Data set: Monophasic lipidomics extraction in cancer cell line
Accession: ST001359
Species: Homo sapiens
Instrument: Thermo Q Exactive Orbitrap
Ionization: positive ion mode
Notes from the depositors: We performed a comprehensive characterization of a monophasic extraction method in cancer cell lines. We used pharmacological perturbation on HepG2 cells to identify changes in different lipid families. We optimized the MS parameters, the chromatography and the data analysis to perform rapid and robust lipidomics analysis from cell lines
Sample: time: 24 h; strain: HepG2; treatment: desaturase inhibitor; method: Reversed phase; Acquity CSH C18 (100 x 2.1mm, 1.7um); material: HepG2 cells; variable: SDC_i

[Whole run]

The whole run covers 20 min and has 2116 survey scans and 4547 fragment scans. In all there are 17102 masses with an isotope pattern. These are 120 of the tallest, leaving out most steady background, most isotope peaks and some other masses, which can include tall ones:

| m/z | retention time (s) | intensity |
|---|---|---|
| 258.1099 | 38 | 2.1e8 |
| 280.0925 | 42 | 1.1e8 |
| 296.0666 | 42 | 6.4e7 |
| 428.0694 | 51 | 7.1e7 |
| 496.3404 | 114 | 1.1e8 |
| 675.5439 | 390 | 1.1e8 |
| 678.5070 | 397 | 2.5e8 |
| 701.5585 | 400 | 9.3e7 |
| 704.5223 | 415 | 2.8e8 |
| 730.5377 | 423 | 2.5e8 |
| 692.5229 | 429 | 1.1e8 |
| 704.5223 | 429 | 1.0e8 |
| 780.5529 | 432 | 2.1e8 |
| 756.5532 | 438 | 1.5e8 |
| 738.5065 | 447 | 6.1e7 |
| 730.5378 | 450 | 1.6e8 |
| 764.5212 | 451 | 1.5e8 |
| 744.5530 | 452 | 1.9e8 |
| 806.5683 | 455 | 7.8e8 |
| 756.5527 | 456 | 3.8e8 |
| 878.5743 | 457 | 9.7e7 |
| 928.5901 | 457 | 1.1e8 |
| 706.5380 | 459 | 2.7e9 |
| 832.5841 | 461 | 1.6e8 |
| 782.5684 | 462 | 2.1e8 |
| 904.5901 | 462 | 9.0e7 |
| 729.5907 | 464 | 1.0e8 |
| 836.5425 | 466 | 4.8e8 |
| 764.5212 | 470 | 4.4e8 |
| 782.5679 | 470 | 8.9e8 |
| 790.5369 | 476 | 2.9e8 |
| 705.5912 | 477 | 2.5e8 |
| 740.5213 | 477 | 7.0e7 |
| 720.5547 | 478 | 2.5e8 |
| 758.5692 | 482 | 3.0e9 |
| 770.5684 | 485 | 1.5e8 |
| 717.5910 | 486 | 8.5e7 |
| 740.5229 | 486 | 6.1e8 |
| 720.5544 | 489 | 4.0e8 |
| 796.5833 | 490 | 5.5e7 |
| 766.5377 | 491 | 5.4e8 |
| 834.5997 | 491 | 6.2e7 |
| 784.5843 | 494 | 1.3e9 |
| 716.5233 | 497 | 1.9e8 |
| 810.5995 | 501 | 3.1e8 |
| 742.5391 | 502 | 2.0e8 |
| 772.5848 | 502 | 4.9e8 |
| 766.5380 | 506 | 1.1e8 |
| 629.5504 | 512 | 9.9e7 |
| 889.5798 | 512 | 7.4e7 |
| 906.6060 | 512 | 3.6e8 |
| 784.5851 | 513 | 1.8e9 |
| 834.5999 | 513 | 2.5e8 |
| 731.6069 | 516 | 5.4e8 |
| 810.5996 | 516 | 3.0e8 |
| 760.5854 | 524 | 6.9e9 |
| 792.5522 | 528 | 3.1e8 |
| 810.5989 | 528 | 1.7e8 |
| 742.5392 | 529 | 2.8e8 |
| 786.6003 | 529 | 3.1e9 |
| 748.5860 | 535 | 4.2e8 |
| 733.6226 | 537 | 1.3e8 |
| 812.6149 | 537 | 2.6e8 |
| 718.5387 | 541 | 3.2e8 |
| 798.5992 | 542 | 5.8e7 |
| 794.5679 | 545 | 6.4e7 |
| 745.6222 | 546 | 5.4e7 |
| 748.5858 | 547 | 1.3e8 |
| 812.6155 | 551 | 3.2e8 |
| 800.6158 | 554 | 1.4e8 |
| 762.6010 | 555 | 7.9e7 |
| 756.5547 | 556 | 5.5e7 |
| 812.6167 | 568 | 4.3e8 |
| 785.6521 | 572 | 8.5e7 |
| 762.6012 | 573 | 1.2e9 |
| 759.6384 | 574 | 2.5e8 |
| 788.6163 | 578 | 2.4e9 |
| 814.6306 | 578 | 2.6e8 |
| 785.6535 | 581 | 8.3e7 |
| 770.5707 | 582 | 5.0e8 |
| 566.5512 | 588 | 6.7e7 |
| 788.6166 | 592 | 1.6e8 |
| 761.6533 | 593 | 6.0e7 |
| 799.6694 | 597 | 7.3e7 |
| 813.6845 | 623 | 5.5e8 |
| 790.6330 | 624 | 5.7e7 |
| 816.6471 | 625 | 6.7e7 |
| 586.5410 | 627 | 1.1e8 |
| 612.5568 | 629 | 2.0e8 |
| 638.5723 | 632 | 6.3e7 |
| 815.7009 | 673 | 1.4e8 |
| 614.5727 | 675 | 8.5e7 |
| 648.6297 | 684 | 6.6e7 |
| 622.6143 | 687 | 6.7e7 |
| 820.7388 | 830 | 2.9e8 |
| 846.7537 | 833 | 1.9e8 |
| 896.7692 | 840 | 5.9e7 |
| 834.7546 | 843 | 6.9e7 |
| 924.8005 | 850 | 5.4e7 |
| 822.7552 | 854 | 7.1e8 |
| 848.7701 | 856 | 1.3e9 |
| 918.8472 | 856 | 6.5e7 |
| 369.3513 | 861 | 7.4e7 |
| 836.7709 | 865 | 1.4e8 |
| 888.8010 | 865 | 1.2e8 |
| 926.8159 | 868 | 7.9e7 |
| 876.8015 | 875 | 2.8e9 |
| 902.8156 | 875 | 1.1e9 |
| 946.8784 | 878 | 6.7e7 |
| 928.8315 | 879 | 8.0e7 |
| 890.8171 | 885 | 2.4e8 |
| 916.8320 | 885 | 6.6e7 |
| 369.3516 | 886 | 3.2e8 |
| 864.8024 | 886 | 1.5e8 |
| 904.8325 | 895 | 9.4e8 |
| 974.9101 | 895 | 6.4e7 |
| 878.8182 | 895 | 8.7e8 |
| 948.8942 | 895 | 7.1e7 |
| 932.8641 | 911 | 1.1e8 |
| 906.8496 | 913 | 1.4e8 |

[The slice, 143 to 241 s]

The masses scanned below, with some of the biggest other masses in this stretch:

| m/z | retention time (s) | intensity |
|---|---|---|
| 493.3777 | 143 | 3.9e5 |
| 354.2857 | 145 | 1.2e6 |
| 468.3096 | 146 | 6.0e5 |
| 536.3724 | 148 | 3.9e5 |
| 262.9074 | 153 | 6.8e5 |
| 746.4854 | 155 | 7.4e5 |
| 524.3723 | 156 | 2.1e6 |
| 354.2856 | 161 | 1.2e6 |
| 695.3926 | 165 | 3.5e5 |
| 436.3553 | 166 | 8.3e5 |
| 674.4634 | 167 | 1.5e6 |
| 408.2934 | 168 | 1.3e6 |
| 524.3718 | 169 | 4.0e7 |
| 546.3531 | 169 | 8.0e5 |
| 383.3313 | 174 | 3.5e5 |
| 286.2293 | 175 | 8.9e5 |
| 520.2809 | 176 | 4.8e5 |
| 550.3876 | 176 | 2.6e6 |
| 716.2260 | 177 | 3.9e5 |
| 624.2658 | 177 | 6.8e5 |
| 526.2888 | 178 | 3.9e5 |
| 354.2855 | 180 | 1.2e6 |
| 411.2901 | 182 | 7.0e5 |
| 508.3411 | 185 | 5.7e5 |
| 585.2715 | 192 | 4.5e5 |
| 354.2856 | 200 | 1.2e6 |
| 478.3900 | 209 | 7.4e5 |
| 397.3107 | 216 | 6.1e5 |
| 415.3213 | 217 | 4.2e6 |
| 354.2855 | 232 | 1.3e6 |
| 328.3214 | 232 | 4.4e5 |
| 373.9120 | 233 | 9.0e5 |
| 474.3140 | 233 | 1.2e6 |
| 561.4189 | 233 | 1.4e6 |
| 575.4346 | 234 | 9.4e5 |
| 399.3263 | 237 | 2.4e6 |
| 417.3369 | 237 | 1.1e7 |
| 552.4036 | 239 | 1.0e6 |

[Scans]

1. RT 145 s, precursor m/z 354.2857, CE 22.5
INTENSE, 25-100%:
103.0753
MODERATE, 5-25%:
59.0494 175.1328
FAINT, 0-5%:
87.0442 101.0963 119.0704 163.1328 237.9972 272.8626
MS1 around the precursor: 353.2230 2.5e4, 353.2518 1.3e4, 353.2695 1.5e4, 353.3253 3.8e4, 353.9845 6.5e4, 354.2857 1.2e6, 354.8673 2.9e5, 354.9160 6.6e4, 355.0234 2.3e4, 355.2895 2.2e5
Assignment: C17H40NO6+; most likely C17H36O6 as [M+NH4]+. No structure assigned. Class: Organooxygen compounds.
Peaks: m/z 175.1328 C9H19O3+; m/z 119.0704 C5H11O3+; m/z 103.0753 C5H11O2+; m/z 87.0442 C4H7O2+; m/z 59.0494 C3H7O+
Chance of each structure for C17H36O6 [M+NH4]+: CCCCOCCOCCOCOCCOCCOCCCC: 0.28; none of these: 0.72

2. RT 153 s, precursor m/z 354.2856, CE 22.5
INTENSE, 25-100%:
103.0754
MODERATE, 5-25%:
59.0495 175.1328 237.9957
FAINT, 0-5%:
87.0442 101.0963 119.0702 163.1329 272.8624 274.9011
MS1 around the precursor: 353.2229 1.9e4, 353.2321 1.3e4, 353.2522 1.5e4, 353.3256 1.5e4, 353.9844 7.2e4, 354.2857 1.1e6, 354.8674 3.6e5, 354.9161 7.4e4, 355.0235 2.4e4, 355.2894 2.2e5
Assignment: C17H40NO6+; most likely C17H36O6 as [M+NH4]+. No structure assigned. Class: Organooxygen compounds.
Peaks: m/z 175.1328 C9H19O3+; m/z 103.0754 C5H11O2+; m/z 59.0495 C3H7O+
Chance of each structure for C17H36O6 [M+NH4]+: CCCCOCCOCCOCOCCOCCOCCCC: 0.28; none of these: 0.72

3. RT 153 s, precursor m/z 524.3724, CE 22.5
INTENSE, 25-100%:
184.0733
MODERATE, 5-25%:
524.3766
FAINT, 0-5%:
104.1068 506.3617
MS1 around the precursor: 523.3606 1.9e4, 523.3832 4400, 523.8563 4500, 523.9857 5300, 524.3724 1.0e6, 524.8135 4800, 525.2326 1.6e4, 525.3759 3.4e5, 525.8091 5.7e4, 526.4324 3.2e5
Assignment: [M+H]+ of LPC 18:0, C26H54NO7P (rule-based lipid annotation).
Peaks: m/z 524.3766 precursor; m/z 184.0733 C5H15NO4P+

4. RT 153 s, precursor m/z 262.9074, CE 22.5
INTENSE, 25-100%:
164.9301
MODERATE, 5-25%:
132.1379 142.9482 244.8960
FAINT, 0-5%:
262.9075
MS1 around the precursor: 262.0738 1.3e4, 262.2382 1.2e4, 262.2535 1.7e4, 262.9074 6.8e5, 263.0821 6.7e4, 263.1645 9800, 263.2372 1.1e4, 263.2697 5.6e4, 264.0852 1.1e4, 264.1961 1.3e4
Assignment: Reads as inorganic or metal-containing ion.

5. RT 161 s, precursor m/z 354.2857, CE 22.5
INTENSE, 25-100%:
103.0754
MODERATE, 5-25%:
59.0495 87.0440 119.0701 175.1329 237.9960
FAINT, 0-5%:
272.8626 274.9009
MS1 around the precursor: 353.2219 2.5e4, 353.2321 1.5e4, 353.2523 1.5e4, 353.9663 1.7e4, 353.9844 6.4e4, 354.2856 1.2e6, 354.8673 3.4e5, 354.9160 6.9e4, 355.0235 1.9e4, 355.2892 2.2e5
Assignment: C17H40NO6+; most likely C17H36O6 as [M+NH4]+. No structure assigned. Class: Organooxygen compounds.
Peaks: m/z 175.1329 C9H19O3+; m/z 119.0701 C5H11O3+; m/z 103.0754 C5H11O2+; m/z 87.0440 C4H7O2+; m/z 59.0495 C3H7O+
Chance of each structure for C17H36O6 [M+NH4]+: CCCCOCCOCCOCOCCOCCOCCCC: 0.28; none of these: 0.72

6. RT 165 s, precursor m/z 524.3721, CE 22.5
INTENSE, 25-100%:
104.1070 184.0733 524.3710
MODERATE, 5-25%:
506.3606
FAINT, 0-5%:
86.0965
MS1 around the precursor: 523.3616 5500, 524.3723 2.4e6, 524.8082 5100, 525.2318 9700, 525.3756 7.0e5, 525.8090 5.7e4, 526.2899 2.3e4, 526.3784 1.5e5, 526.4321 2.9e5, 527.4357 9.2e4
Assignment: Fragments are those of a lysophosphatidylcholine. Mass fits LPC 18:0, C26H54NO7P, as [M+H]+.
Peaks: m/z 524.3710 precursor; m/z 506.3606 C26H53NO6P+ (H2O lost); m/z 184.0733 C5H15NO4P+; m/z 104.1070 C5H14NO+; m/z 86.0965 C5H12N+

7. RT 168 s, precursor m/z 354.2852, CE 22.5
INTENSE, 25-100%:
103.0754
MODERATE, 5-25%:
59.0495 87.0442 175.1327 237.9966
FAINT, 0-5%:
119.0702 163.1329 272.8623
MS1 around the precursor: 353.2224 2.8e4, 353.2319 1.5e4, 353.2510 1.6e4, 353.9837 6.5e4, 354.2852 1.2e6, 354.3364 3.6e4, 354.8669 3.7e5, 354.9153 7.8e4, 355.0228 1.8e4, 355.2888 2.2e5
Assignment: C17H40NO6+; most likely C17H36O6 as [M+NH4]+. No structure assigned. Class: Organooxygen compounds.
Peaks: m/z 175.1327 C9H19O3+; m/z 119.0702 C5H11O3+; m/z 103.0754 C5H11O2+; m/z 87.0442 C4H7O2+; m/z 59.0495 C3H7O+
Chance of each structure for C17H36O6 [M+NH4]+: CCCCOCCOCCOCOCCOCCOCCCC: 0.28; none of these: 0.72

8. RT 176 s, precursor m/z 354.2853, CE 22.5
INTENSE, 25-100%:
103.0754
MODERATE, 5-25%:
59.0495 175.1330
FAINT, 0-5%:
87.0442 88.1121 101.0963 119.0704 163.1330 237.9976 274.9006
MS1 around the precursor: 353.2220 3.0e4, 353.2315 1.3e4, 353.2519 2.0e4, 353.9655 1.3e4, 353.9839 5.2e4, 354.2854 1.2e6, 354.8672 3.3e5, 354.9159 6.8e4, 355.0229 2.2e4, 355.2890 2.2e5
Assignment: C17H40NO6+; most likely C17H36O6 as [M+NH4]+. No structure assigned. Class: Organooxygen compounds.
Peaks: m/z 175.1330 C9H19O3+; m/z 163.1330 C8H19O3+; m/z 119.0704 C5H11O3+; m/z 103.0754 C5H11O2+; m/z 87.0442 C4H7O2+; m/z 59.0495 C3H7O+
Chance of each structure for C17H36O6 [M+NH4]+: CCCCOCCOCCOCOCCOCCOCCCC: 0.28; none of these: 0.72

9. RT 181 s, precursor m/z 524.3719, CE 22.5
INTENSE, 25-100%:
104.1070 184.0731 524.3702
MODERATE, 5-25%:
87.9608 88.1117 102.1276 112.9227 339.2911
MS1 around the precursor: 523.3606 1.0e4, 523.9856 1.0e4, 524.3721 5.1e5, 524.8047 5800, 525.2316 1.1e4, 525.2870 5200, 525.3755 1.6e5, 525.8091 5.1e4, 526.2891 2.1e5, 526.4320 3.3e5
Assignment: Level 3: LPC 18:0 | C26H54NO7P | [M+H]+.
Peaks: m/z 524.3702 precursor; m/z 339.2911 C21H39O3+; m/z 184.0731 C5H15NO4P+; m/z 104.1070 C5H14NO+; m/z 102.1276 C6H16N+; m/z 88.1117 C5H14N+

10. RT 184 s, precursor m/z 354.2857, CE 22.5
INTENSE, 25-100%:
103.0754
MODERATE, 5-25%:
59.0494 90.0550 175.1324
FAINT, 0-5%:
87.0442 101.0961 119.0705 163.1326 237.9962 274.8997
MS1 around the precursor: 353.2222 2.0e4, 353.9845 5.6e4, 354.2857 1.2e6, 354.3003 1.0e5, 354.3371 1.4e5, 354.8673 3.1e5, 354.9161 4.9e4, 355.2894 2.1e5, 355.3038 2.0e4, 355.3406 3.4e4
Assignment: C17H40NO6+; most likely C17H36O6 as [M+NH4]+. No structure assigned. Class: Organooxygen compounds.
Peaks: m/z 175.1324 C9H19O3+; m/z 163.1326 C8H19O3+; m/z 103.0754 C5H11O2+; m/z 59.0494 C3H7O+
Chance of each structure for C17H36O6 [M+NH4]+: CCCCOCCOCCOCOCCOCCOCCCC: 0.28; none of these: 0.72

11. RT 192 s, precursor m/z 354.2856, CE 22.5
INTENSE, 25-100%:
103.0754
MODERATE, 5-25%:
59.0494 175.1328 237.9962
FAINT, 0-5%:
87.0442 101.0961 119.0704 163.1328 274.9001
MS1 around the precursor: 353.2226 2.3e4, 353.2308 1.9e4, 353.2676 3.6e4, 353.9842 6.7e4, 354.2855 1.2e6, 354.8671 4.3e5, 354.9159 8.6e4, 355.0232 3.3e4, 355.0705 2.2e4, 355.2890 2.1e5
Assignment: C17H40NO6+; most likely C17H36O6 as [M+NH4]+. No structure assigned.
Peaks: m/z 175.1328 C9H19O3+; m/z 103.0754 C5H11O2+; m/z 59.0494 C3H7O+
Chance of each structure for C17H36O6 [M+NH4]+: CCCCOCCOCCOCOCCOCCOCCCC: 0.28; none of these: 0.72

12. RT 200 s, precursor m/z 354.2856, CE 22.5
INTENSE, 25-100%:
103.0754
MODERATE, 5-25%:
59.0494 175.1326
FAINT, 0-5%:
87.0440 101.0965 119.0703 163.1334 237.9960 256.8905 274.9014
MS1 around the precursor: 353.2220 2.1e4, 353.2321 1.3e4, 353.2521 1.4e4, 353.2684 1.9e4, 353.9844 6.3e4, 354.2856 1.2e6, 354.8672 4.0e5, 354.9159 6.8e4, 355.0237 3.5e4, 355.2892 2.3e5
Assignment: C17H40NO6+; most likely C17H36O6 as [M+NH4]+. No structure assigned. Class: Organooxygen compounds.
Peaks: m/z 175.1326 C9H19O3+; m/z 163.1334 C8H19O3+; m/z 119.0703 C5H11O3+; m/z 103.0754 C5H11O2+; m/z 87.0440 C4H7O2+; m/z 59.0494 C3H7O+
Chance of each structure for C17H36O6 [M+NH4]+: CCCCOCCOCCOCOCCOCCOCCCC: 0.28; none of these: 0.72

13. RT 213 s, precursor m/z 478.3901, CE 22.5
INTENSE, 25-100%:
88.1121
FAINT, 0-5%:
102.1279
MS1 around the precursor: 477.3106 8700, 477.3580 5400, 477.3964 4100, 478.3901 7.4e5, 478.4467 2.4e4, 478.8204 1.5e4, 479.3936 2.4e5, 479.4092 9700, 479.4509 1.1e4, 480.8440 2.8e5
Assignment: Tentative composition C29H52NO4+.
Peaks: m/z 102.1279 C6H16N+; m/z 88.1121 C5H14N+

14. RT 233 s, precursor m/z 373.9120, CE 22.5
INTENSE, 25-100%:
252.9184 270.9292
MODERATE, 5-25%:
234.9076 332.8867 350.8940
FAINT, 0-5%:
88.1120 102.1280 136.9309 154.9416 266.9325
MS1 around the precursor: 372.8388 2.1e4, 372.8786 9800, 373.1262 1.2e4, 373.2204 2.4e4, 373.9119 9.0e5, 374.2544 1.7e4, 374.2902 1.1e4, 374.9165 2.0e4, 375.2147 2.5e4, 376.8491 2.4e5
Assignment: Reads as inorganic or metal-containing ion.

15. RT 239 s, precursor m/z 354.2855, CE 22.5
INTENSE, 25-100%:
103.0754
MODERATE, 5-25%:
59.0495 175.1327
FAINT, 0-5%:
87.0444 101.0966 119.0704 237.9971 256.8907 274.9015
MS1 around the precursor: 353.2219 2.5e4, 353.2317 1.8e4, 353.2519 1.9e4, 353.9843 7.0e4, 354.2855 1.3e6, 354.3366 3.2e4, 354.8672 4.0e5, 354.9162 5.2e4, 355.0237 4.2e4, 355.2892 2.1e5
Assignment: C17H40NO6+; most likely C17H36O6 as [M+NH4]+. No structure assigned. Class: Organooxygen compounds.
Peaks: m/z 175.1327 C9H19O3+; m/z 119.0704 C5H11O3+; m/z 103.0754 C5H11O2+; m/z 59.0495 C3H7O+
Chance of each structure for C17H36O6 [M+NH4]+: CCCCOCCOCCOCOCCOCCOCCCC: 0.28; none of these: 0.72

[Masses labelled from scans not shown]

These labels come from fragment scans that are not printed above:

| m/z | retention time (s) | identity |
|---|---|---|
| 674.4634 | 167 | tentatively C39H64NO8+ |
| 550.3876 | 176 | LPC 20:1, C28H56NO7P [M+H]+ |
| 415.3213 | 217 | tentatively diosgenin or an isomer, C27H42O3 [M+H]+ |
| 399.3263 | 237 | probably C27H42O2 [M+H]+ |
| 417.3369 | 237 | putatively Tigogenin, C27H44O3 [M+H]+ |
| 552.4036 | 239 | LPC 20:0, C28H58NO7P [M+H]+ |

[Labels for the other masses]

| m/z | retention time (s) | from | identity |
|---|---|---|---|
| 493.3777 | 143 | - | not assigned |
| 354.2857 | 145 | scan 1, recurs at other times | probably C17H36O6 [M+NH4]+ (perhaps background, or a peak's tail) |
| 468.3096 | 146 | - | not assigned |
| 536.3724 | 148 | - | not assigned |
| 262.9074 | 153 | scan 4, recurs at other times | probably an inorganic or metal-containing ion (perhaps background, or a peak's tail) |
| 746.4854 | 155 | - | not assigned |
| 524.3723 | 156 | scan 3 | LPC 18:0, C26H54NO7P [M+H]+ |
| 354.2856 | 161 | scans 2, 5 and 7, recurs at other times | probably C17H36O6 [M+NH4]+ (perhaps background, or a peak's tail) |
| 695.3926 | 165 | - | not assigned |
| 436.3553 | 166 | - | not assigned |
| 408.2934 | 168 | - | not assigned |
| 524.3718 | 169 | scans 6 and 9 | LPC 18:0, C26H54NO7P [M+H]+ |
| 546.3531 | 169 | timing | probably [M+Na]+ of the molecule that gives 524.3718 (LPC 18:0) |
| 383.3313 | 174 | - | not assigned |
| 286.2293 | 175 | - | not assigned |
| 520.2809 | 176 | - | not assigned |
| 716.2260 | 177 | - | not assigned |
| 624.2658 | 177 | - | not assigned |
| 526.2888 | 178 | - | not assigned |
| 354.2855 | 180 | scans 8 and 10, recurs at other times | probably C17H36O6 [M+NH4]+ (perhaps background, or a peak's tail) |
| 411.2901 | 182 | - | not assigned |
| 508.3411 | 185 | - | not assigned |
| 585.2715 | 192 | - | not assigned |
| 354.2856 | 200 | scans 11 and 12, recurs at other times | probably C17H36O6 [M+NH4]+ (perhaps background, or a peak's tail) |
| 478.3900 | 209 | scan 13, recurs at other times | tentatively C29H52NO4+ (perhaps background, or a peak's tail) |
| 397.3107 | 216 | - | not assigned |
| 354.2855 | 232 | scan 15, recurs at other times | probably C17H36O6 [M+NH4]+ (perhaps background, or a peak's tail) |
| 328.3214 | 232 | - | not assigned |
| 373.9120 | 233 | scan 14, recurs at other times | probably an inorganic or metal-containing ion (perhaps background, or a peak's tail) |
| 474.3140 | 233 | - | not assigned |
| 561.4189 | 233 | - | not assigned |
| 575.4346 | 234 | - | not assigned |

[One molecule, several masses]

- At 169 s, 2 masses probably come from one molecule, LPC 18:0 (C26H54NO7P): 524.3718 [M+H]+ and 546.3531 [M+Na]+.